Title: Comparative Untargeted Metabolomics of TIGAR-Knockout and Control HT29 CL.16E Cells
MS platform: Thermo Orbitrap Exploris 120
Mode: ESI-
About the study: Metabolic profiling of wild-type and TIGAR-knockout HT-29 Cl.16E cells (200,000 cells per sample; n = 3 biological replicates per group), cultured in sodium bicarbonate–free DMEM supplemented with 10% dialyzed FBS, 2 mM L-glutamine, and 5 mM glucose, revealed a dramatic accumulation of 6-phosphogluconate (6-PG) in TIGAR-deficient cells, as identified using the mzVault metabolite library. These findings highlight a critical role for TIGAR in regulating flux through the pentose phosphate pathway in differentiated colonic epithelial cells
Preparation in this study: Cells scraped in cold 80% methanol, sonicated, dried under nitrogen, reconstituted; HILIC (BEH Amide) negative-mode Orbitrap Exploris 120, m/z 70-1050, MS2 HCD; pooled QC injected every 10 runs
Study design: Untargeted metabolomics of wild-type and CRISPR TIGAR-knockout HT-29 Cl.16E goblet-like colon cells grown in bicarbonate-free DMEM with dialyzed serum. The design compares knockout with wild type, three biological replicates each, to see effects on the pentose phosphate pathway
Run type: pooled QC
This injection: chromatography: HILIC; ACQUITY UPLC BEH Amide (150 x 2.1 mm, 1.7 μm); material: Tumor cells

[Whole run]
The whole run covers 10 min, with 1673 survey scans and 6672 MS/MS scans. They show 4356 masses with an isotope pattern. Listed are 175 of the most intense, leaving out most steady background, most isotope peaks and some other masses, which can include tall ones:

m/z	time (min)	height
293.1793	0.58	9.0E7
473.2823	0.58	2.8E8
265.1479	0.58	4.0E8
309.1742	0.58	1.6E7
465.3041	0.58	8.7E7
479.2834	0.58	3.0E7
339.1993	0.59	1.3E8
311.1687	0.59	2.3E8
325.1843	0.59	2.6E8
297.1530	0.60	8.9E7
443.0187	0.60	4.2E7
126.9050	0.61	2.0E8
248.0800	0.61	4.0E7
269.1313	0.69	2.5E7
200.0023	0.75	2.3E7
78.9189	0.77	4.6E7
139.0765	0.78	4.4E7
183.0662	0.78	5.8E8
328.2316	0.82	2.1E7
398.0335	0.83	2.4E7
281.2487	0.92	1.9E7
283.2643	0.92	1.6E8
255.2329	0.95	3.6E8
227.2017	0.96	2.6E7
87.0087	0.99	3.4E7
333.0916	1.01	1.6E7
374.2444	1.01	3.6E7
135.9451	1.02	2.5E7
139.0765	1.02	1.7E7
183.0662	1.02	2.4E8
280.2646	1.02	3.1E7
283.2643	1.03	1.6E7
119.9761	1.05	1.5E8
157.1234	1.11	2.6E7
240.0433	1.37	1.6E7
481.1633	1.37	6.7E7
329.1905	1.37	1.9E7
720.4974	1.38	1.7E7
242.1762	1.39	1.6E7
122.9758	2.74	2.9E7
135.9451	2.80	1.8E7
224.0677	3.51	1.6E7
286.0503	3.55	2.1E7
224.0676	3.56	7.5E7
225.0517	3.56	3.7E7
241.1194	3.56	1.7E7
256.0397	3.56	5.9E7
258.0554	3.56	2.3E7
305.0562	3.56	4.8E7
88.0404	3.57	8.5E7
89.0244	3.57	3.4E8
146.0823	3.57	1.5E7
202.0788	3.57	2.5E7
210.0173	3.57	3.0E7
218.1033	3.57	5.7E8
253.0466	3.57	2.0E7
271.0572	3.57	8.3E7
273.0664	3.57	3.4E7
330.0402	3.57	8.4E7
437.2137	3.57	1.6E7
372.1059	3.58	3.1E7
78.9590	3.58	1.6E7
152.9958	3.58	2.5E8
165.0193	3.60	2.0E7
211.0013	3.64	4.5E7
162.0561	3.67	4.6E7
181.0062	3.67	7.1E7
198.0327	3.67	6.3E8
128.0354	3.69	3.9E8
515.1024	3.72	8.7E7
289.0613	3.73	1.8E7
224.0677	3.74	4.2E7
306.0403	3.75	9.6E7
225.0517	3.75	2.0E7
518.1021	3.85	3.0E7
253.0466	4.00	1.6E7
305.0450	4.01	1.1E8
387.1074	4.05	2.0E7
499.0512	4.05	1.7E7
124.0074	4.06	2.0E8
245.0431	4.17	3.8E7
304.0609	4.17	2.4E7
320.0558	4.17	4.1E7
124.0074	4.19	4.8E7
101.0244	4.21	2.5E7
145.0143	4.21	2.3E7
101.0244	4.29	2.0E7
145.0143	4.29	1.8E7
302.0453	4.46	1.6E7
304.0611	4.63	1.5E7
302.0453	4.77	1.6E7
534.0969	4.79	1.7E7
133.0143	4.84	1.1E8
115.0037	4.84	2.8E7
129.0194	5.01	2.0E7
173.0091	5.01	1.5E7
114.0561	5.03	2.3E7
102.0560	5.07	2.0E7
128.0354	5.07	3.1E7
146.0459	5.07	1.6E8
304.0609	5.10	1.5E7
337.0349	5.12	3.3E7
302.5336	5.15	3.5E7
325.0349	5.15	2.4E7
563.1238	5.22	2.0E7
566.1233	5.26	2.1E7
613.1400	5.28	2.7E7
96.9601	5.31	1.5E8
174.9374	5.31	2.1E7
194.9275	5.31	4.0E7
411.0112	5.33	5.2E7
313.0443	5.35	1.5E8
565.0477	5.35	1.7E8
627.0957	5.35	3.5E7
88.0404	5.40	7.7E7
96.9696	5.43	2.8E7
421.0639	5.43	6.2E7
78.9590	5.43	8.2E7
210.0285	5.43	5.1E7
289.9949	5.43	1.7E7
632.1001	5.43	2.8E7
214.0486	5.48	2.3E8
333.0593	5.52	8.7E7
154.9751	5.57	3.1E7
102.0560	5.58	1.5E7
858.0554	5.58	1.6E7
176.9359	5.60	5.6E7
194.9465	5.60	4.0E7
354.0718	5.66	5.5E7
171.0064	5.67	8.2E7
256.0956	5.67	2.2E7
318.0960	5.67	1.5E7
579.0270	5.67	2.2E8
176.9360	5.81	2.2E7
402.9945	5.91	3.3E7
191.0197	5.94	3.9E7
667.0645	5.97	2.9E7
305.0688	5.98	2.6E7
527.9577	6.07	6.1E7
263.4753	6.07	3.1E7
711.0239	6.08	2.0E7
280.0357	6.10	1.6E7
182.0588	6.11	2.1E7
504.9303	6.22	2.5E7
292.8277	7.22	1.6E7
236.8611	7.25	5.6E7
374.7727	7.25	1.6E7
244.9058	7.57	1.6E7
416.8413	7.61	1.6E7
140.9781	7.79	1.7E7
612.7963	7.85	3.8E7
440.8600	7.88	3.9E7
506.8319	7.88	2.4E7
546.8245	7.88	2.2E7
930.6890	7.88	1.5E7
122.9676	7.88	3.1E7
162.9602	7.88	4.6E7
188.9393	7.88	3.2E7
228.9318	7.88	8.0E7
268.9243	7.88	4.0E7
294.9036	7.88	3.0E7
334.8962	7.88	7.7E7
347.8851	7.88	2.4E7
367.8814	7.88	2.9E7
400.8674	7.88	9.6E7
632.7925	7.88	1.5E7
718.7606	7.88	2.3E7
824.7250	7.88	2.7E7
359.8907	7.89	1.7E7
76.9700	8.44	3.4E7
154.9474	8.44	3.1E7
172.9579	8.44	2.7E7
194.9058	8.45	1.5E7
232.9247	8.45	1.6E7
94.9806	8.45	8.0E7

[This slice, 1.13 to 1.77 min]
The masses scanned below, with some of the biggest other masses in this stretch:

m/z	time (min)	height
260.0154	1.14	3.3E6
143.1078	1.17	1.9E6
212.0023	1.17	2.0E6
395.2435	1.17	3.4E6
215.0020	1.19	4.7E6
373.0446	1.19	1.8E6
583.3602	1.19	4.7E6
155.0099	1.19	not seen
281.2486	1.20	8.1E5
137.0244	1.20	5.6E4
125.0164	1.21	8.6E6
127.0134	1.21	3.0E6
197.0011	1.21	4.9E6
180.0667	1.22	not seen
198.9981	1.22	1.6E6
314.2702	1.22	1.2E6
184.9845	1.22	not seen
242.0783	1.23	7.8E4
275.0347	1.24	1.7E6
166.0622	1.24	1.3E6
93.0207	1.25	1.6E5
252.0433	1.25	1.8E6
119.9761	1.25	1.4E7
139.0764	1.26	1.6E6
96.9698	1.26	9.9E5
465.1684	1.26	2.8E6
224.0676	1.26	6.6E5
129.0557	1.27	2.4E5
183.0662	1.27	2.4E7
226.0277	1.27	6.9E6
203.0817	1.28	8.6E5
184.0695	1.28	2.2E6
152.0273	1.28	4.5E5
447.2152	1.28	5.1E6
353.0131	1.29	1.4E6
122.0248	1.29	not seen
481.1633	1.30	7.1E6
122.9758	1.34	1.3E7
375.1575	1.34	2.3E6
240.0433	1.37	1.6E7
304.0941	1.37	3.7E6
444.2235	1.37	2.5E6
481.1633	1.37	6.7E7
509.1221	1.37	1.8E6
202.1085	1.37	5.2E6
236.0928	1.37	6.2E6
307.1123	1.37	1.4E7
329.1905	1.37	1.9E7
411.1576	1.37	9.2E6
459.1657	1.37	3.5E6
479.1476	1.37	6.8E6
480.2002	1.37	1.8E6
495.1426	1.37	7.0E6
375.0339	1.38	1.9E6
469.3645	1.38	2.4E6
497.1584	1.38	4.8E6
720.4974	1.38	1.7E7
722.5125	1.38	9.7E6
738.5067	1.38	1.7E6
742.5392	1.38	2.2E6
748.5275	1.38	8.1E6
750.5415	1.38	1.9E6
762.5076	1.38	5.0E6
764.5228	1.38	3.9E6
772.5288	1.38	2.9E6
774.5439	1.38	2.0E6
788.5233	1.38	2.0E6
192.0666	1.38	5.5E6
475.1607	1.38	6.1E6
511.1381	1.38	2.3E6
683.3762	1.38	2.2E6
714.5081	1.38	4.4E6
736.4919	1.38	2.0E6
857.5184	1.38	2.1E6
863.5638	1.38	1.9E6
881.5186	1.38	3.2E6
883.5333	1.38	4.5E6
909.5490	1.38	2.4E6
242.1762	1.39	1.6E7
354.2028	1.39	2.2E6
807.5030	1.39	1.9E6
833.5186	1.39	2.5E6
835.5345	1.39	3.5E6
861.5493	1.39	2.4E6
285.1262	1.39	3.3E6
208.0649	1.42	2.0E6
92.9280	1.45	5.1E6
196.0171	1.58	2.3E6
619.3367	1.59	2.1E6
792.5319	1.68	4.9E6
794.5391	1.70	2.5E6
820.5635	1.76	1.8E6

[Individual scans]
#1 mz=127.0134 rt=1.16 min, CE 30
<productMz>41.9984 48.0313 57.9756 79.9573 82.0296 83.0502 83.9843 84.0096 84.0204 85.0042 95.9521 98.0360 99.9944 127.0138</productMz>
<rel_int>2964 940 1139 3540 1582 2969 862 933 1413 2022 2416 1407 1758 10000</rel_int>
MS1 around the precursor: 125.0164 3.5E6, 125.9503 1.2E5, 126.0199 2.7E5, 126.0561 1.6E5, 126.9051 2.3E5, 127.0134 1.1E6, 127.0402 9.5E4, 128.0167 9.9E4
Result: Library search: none. No formula scored well.

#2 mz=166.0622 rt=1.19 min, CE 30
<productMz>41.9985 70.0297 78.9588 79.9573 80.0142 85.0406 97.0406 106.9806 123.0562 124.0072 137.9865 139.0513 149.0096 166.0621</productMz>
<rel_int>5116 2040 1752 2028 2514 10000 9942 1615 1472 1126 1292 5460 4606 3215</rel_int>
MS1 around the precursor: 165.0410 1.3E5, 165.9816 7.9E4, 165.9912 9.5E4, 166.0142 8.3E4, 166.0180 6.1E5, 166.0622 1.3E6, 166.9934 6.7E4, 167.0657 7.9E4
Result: Composition C7H8N3O2-; not identified further. Estimated probability 0.99.
Assigned peaks:
- 41.9985 = CNO-
- 70.0297 = C3H4NO-
- 80.0142 = C4H2NO-
- 85.0406 = C3H5N2O-
- 97.0406 = C4H5N2O-
- 123.0562 = C6H7N2O-
- 139.0513 = C6H7N2O2-
- 166.0621 = precursor

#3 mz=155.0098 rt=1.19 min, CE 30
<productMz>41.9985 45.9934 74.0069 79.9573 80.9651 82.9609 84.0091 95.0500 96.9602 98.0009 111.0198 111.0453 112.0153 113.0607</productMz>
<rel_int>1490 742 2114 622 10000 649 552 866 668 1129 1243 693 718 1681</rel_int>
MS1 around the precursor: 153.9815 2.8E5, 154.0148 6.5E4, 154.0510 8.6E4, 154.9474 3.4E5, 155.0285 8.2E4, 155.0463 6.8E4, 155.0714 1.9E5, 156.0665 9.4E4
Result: Ion C5H3N2O4-, likely [M-H]- of C5H4N2O4; structure open.

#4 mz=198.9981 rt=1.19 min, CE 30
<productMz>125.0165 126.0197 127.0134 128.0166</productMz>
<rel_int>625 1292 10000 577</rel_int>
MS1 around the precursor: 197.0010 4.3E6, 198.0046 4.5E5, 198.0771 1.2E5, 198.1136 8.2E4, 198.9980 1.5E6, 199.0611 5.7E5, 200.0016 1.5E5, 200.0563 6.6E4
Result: Composition C9H6ClO3-; not identified further. What was isolated is the M+2 isotope of that ion.

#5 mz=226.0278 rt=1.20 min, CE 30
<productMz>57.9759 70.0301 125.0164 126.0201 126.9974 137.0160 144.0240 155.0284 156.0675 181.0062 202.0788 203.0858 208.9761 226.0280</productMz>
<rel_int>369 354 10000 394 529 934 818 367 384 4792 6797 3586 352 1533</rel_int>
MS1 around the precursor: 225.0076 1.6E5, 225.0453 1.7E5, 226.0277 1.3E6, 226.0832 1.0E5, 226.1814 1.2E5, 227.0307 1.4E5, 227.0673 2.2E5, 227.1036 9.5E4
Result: Ion C10H9ClNO3-, likely [M-H]- of C10H10ClNO3; structure open. Estimated probability 0.90. Class: Carboxylic acids and derivatives.
Assigned peaks:
- 125.0164 = C7H6Cl-
- 137.0160 = C8H6Cl-
- 181.0062 = C9H6ClO2-
- 226.0280 = precursor

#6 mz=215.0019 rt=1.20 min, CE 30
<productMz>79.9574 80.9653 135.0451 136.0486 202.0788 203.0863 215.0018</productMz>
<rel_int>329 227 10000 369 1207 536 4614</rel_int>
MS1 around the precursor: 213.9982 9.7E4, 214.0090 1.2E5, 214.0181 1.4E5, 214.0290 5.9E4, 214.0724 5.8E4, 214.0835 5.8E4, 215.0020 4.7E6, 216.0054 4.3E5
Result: Ion C8H7O5S-, likely [M-H]- of C8H8O5S; structure open. Estimated probability 1.00. Class: Organic sulfuric acids and derivatives.
Candidates for C8H8O5S [M-H]-, with the chance of each:
- 0.17 (5-ethenyl-2-hydroxyphenyl)oxidanesulfonic acid, C=Cc1ccc(O)c(OS(=O)(=O)O)c1
- 0.83 none of these
Assigned peaks:
- 135.0451 = C8H7O2-
- 215.0018 = precursor

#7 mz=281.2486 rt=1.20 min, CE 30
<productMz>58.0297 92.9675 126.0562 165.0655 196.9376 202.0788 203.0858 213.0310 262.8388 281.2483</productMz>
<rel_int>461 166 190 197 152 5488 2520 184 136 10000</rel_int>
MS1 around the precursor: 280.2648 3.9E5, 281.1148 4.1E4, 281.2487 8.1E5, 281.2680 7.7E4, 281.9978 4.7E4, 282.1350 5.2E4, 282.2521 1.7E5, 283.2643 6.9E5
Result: Ion C18H33O2-, likely [M-H]- of C18H34O2; structure open.

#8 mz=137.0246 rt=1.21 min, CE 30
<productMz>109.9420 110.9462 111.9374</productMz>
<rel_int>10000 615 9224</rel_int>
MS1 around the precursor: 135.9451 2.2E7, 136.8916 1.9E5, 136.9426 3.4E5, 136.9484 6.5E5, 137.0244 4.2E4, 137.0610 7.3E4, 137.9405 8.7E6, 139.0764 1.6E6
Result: Composition C7H5O3-; not identified further. Much of the strong signal is not assigned to this ion. The spectrum may be mixed.

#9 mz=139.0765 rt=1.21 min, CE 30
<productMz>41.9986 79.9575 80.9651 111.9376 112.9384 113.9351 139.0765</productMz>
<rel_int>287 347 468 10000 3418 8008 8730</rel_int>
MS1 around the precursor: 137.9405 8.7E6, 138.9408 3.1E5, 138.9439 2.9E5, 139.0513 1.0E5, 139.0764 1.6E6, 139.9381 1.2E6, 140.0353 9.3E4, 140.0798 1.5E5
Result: Best ion formula, uncertain: C8H11O2-.

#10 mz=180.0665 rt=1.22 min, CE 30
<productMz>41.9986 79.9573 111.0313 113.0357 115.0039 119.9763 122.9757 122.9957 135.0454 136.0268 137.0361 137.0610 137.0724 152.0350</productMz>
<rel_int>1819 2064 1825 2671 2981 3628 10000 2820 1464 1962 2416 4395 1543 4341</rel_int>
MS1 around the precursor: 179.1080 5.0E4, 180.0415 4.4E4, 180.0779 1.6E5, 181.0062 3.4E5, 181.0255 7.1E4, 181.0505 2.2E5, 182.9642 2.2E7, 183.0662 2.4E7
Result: Best ion formula, uncertain: C9H10NO3-. Much of the strong signal is not assigned to this ion.

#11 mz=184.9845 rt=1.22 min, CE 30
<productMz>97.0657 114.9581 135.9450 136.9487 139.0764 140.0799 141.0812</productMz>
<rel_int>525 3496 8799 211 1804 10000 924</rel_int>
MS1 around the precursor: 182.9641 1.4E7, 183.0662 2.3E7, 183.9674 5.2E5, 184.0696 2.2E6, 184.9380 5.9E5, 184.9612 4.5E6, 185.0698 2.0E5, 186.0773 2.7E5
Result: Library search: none. No formula scored well.

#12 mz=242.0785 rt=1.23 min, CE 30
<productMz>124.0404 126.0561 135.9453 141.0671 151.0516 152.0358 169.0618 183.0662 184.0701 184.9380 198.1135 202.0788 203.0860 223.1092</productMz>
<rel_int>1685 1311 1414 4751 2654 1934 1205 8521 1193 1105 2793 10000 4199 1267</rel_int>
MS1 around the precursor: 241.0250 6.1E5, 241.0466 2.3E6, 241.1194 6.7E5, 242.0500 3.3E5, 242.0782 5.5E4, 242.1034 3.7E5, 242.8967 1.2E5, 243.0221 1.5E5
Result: Best ion formula, uncertain: C9H12N3O5-. The spectrum may be mixed.

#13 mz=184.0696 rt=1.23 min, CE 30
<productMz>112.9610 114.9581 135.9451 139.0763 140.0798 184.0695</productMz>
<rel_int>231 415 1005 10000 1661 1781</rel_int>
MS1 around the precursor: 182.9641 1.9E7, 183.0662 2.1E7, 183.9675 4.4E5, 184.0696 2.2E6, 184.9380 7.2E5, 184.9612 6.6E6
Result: Ion C9H11O4-, likely [M-H]- of C9H12O4; structure open. What was isolated is the M+1 isotope of that ion. Estimated probability 0.92.

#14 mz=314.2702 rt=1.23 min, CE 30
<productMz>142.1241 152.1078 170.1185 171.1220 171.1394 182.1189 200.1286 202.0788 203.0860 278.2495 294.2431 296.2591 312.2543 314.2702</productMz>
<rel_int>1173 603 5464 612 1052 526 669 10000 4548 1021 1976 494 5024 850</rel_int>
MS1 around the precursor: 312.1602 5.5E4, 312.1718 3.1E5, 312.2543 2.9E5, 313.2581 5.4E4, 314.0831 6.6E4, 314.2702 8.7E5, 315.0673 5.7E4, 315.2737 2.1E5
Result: Best ion formula, uncertain: C18H36NO3-. This ion alone may not settle the call.

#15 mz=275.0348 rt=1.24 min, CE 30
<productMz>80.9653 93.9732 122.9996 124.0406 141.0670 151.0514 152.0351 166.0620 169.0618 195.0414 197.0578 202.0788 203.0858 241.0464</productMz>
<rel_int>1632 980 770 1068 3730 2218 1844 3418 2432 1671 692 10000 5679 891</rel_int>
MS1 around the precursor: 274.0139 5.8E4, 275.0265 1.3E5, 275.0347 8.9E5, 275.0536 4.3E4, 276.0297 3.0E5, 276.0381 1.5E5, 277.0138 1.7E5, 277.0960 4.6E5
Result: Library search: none. No formula scored well. Low-mass fragments fit 169.0618 C7H9N2O3-, 141.0670 C6H9N2O2-, 124.0406 C6H6NO2-.

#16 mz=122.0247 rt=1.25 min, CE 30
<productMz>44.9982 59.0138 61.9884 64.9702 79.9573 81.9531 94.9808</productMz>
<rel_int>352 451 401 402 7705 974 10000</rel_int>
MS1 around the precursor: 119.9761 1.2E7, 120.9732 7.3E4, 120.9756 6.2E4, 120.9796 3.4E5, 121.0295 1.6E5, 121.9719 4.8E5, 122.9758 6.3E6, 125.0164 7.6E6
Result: Best ion formula, uncertain: C6H4NO2-. Much of the strong signal is not assigned to this ion.

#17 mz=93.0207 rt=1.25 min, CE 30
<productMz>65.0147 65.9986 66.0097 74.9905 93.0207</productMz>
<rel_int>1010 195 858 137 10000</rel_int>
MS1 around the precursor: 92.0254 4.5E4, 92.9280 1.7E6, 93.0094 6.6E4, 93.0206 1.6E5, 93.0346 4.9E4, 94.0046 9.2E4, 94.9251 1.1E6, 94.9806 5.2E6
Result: Ion C3HN4-, likely [M-H]- of C3H2N4; structure open. The spectrum may be mixed.

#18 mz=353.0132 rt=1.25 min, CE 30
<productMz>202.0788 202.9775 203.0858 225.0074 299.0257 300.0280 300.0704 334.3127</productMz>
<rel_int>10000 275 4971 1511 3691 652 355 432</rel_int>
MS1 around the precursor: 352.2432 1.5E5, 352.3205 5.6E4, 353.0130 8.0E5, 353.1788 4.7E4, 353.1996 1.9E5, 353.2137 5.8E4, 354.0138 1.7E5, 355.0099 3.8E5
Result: Reads as copper adduct ion (CuC12H18O6S-). Estimated probability 0.63.

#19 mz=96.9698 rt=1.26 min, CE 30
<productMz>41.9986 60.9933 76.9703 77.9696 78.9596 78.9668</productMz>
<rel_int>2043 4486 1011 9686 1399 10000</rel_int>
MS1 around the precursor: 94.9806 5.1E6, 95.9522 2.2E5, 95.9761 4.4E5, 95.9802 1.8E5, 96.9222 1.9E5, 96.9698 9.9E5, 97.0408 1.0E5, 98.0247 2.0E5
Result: Likely inorganic or metal-containing ion. Estimated probability 0.80.

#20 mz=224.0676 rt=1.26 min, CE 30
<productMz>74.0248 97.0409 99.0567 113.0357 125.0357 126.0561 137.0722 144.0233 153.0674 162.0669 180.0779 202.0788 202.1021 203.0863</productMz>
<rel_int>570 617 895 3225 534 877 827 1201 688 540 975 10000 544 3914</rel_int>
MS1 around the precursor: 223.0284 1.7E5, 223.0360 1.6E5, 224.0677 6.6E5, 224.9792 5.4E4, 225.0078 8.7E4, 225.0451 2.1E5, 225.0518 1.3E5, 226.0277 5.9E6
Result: Best ion formula, uncertain: C9H10N3O4-. Much of the strong signal is not assigned to this ion.

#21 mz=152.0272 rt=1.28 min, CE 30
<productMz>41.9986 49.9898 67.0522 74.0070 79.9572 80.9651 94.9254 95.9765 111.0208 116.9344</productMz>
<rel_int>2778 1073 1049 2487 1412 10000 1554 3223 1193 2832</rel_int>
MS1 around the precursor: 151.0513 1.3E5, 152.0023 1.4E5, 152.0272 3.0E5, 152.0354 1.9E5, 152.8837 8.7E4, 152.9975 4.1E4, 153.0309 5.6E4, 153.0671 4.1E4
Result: Likely inorganic or metal-containing ion. A better scan would help confirm this. Estimated probability 0.78. The spectrum may be mixed.

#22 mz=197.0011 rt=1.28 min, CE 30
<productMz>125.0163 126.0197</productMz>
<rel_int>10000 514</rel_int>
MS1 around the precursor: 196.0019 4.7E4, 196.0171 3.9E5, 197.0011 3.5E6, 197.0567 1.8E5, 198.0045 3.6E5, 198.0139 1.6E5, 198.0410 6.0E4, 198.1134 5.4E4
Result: Ion C9H6ClO3-, likely [M-H]- of C9H7ClO3; structure open. Estimated probability 0.97.
Candidates for C9H7ClO3 [M-H]-, with the chance of each:
- 0.06 3-(4-chlorophenyl)-2-oxopropanoic acid, O=C(O)C(=O)Cc1ccc(Cl)cc1
- 0.04 3-(3-chlorophenyl)-2-oxopropanoic acid, O=C(O)C(=O)Cc1cccc(Cl)c1
- 0.90 none of these
Assigned peaks:
- 125.0163 = C7H6Cl-

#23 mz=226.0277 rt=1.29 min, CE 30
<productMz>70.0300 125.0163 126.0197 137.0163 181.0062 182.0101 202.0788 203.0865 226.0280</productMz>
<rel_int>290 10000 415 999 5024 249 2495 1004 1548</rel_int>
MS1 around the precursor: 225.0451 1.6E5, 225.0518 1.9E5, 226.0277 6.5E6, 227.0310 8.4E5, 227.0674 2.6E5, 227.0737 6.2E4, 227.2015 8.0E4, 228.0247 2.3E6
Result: Ion C10H9ClNO3-, likely [M-H]- of C10H10ClNO3; structure open. Estimated probability 0.88.
Assigned peaks:
- 125.0163 = C7H6Cl-
- 137.0163 = C8H6Cl-
- 181.0062 = C9H6ClO2-
- 226.0280 = precursor

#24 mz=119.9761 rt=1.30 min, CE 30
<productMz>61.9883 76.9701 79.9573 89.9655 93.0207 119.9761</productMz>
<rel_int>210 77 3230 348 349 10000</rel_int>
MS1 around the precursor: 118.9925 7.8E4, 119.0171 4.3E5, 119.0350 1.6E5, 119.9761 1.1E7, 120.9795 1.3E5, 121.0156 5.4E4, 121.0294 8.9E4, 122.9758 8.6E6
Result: Ion C2H2NO3S-, likely [M-H]- of C2H3NO3S; structure open. Estimated probability 0.95.
Candidates for C2H3NO3S [M-H]-, with the chance of each:
- 0.42 cyanomethanesulfonic acid, N#CCS(=O)(=O)O
- 0.07 N-(oxomethylidene)methanesulfonamide, CS(=O)(=O)N=C=O
- 0.07 methyl azanylidynemethanesulfonate, COS(=O)(=O)C#N
- 0.04 1H-azirine-2-sulfonic acid, O=S(=O)(O)C1=CN1
- 0.40 none of these
Assigned peaks:
- 89.9655 = CNO2S-
- 119.9761 = precursor

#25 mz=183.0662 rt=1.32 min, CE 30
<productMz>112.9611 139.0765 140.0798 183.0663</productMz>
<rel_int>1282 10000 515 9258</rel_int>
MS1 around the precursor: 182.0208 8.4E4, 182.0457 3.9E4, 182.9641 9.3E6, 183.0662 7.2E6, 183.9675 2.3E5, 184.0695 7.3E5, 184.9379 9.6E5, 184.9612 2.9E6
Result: Ion C9H11O4-, likely [M-H]- of C9H12O4; structure open. Estimated probability 0.99.
Assigned peaks:
- 139.0765 = C8H11O2-
- 183.0663 = precursor

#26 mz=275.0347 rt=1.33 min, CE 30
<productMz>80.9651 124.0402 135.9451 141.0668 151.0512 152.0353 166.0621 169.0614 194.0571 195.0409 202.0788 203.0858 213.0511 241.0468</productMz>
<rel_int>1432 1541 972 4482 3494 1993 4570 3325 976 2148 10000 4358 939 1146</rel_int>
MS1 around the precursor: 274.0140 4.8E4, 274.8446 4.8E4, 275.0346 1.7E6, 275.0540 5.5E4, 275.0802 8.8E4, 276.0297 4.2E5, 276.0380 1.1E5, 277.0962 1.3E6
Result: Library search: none. No formula scored well. Losses from the precursor: H2S to 241.0468. Low-mass fragments fit 169.0614 C7H9N2O3-, 141.0668 C6H9N2O2-, 124.0402 C6H6NO2-.

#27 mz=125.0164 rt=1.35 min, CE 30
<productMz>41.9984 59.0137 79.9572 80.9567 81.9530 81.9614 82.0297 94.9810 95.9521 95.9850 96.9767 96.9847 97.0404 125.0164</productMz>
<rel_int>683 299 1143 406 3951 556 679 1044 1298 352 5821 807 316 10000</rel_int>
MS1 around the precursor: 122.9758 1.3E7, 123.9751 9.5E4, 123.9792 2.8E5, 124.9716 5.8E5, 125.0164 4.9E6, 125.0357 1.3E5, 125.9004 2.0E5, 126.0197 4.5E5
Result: Appears at about the same time as scan 22, which has this ion among its fragments, so it may be a piece formed before the scan. From this scan alone: Likely inorganic or metal-containing ion. Estimated probability 0.80.

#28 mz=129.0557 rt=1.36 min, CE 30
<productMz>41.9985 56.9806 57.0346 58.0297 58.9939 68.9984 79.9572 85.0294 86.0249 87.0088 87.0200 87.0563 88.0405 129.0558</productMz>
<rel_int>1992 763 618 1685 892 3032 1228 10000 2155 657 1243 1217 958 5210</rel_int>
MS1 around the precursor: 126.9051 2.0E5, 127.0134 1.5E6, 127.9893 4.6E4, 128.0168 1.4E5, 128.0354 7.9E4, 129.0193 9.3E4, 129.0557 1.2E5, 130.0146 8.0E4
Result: Composition C6H9O3-; not identified further. Estimated probability 0.97.
Assigned peaks:
- 57.0346 = C3H5O-
- 68.9984 = C3HO2-
- 85.0294 = C4H5O2-
- 87.0088 = C3H3O3-
- 129.0558 = precursor

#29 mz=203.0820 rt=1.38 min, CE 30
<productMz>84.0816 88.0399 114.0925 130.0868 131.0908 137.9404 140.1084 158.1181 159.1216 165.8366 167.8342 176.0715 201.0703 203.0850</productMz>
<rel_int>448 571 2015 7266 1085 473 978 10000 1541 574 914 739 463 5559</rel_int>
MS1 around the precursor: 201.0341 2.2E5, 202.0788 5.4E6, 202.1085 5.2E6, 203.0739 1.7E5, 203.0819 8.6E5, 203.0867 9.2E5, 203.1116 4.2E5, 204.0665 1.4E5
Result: Composition C11H11N2O2-; not identified further. The spectrum may be mixed.

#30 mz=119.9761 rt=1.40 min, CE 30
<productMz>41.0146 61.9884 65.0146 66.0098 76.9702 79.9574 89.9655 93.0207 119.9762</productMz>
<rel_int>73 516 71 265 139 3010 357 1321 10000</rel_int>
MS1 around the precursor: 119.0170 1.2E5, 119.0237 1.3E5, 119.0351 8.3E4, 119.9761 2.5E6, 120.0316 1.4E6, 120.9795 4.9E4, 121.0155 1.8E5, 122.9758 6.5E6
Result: Composition C2H2NO3S-; not identified further. Estimated probability 0.99.
Assigned peaks:
- 76.9702 = CHO2S-
- 89.9655 = CNO2S-
- 119.9762 = precursor

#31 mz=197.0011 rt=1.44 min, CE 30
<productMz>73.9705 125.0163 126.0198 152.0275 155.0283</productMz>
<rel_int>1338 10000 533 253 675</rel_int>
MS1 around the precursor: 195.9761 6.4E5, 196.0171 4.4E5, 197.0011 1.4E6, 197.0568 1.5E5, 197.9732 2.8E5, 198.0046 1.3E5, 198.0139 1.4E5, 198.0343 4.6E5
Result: Ion C9H6ClO3-, likely [M-H]- of C9H7ClO3; structure open. Estimated probability 0.97. Class: Benzene and substituted derivatives.
Candidates for C9H7ClO3 [M-H]-, with the chance of each:
- 0.06 3-(4-chlorophenyl)-2-oxopropanoic acid, O=C(O)C(=O)Cc1ccc(Cl)cc1
- 0.04 3-(3-chlorophenyl)-2-oxopropanoic acid, O=C(O)C(=O)Cc1cccc(Cl)c1
- 0.90 none of these
Assigned peaks:
- 125.0163 = C7H6Cl-

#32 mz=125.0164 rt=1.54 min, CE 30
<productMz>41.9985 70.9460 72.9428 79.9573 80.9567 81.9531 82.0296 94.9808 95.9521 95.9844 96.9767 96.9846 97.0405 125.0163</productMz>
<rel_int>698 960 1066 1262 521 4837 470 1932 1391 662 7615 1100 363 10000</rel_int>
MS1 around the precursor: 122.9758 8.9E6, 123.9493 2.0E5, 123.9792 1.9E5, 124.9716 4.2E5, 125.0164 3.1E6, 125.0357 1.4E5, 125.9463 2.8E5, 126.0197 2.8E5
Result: This mass peaks at the same time as that of scan 22, whose fragments include this mass, so it may be a piece formed before the scan. Without that clue: Likely inorganic or metal-containing ion. Estimated probability 0.80.

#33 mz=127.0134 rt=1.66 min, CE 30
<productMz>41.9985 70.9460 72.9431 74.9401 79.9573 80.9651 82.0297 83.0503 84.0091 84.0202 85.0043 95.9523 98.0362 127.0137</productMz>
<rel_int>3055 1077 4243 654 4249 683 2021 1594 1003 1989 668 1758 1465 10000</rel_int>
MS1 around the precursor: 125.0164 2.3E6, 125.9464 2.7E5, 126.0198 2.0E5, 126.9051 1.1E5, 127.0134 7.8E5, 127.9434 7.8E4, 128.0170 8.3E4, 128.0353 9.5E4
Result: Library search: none. No formula scored well. Low-mass fragments fit 84.0091 C3H2NO2-.

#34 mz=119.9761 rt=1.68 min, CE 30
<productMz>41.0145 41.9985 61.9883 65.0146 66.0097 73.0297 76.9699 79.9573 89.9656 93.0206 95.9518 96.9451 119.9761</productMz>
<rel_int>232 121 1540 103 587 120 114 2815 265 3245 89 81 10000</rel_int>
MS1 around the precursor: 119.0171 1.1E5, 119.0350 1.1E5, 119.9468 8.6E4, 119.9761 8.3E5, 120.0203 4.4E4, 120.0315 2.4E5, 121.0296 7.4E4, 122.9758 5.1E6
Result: Composition C2H2NO3S-; not identified further. Estimated probability 0.99.
Assigned peaks:
- 89.9656 = CNO2S-
- 119.9761 = precursor

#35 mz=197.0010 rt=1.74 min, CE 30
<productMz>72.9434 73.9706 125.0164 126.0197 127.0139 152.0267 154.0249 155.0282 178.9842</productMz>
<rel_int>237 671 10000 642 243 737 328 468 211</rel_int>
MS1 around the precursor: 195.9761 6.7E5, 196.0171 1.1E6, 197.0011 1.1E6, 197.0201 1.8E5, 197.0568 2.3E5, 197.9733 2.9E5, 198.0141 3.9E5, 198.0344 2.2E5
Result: Ion C9H6ClO3-, likely [M-H]- of C9H7ClO3; structure open. Estimated probability 0.97. Class: Benzene and substituted derivatives.
Candidates for C9H7ClO3 [M-H]-, with the chance of each:
- 0.06 3-(4-chlorophenyl)-2-oxopropanoic acid, O=C(O)C(=O)Cc1ccc(Cl)cc1
- 0.04 3-(3-chlorophenyl)-2-oxopropanoic acid, O=C(O)C(=O)Cc1cccc(Cl)c1
- 0.90 none of these
Assigned peaks:
- 125.0164 = C7H6Cl-

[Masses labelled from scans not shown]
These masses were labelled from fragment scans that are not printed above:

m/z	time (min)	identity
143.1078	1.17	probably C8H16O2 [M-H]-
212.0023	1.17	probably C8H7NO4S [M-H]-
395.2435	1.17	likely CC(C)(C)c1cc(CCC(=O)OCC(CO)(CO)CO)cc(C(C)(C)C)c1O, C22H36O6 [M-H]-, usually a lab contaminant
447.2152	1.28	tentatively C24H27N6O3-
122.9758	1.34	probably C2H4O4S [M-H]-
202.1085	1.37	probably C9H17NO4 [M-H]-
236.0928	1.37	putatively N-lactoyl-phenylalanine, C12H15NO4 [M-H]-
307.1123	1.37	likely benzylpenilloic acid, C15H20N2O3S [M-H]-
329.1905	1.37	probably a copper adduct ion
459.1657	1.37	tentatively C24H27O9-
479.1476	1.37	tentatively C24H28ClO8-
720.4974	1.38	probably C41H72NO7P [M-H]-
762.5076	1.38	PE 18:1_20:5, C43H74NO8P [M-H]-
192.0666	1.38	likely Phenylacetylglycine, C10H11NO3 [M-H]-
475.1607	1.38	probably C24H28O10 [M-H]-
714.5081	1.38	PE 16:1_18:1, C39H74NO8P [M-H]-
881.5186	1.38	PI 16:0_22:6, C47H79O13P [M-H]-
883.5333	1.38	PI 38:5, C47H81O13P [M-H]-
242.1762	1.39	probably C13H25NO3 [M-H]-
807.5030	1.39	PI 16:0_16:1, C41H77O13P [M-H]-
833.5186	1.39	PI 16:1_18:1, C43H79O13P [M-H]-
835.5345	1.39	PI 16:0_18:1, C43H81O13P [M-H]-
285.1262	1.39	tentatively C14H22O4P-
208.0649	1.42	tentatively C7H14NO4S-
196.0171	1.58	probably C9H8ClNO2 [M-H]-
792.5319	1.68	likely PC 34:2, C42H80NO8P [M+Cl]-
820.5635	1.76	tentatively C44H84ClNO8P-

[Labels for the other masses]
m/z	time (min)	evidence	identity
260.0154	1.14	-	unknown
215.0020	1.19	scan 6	probably C8H8O5S [M-H]-
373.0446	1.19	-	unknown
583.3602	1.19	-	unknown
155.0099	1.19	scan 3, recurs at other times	probably C5H4N2O4 [M-H]- (not in the survey scan, so doubtful) (perhaps background, or a peak's tail)
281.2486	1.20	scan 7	probably C18H34O2 [M-H]-
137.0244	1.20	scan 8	probably C7H5O3- (the spectrum may be mixed)
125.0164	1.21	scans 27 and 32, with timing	probably an in-source fragment of the molecule that gives 197.0011 (C9H7ClO3)
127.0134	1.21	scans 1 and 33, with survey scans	probably an isotope peak of 125.0164
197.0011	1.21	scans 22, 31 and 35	probably C9H7ClO3 [M-H]-
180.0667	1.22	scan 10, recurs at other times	tentatively C9H10NO3- (the spectrum may be mixed) (not in the survey scan, so doubtful) (perhaps background, or a peak's tail)
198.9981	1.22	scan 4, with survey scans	probably an isotope peak of 197.0011
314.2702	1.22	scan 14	tentatively C18H36NO3-
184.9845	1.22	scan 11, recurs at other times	unknown (perhaps background, or a peak's tail)
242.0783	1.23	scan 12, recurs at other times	tentatively C9H12N3O5- (the spectrum may be mixed) (perhaps background, or a peak's tail)
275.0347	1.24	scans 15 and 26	unknown
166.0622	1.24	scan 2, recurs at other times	C7H8N3O2- (perhaps background, or a peak's tail)
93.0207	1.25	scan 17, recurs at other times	probably C3H2N4 [M-H]- (the spectrum may be mixed) (perhaps background, or a peak's tail)
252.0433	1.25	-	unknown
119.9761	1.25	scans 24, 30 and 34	probably C2H3NO3S [M-H]-
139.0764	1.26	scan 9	tentatively C8H11O2-
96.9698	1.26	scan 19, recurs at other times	probably an inorganic or metal-containing ion (perhaps background, or a peak's tail)
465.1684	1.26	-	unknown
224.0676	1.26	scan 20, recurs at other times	tentatively C9H10N3O4- (the spectrum may be mixed) (perhaps background, or a peak's tail)
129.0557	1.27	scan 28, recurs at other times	C6H9O3- (perhaps background, or a peak's tail)
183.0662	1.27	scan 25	probably C9H12O4 [M-H]-
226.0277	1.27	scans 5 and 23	probably C10H10ClNO3 [M-H]-
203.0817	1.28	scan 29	probably C11H11N2O2- (the spectrum may be mixed)
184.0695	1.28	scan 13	perhaps an isotope peak of C9H11O4-
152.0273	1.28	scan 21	probably an inorganic or metal-containing ion
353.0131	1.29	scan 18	probably a copper adduct ion
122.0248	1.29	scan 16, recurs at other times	tentatively C6H4NO2- (the spectrum may be mixed) (not in the survey scan, so doubtful) (perhaps background, or a peak's tail)
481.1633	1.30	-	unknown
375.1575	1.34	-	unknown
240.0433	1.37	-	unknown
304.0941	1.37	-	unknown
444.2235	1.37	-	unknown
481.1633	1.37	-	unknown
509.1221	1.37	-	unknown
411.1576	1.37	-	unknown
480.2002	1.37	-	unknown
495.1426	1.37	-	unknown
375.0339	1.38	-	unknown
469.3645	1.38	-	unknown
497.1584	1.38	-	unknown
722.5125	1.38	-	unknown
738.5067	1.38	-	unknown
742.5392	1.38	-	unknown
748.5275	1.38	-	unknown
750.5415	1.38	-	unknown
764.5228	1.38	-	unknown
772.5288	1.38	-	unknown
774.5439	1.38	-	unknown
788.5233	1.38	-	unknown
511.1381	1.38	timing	probably [M+Cl]- of the molecule that gives 475.1607 (C24H28O10)
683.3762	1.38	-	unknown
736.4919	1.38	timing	probably [M+Na-2H]- of the molecule that gives 714.5081 (PE 16:1_18:1)
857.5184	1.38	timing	probably [M+Na-2H]- of the molecule that gives 835.5345 (PI 16:0_18:1)
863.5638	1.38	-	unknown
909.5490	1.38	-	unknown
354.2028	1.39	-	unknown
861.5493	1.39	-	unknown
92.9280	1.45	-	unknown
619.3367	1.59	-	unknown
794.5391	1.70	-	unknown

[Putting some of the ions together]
- At 1.21 min, 2 masses probably come from one molecule, C9H7ClO3: 197.0011 [M-H]- and 125.0164 fragment.
- At 1.38 min, 2 masses probably come from one molecule, PE 16:1_18:1 (C39H74NO8P): 714.5081 [M-H]- and 736.4919 [M+Na-2H]-.
- At 1.38 min, 2 masses probably come from one molecule, C24H28O10: 475.1607 [M-H]- and 511.1381 [M+Cl]-.
- At 1.39 min, 2 masses probably come from one molecule, PI 16:0_18:1 (C43H81O13P): 835.5345 [M-H]- and 857.5184 [M+Na-2H]-.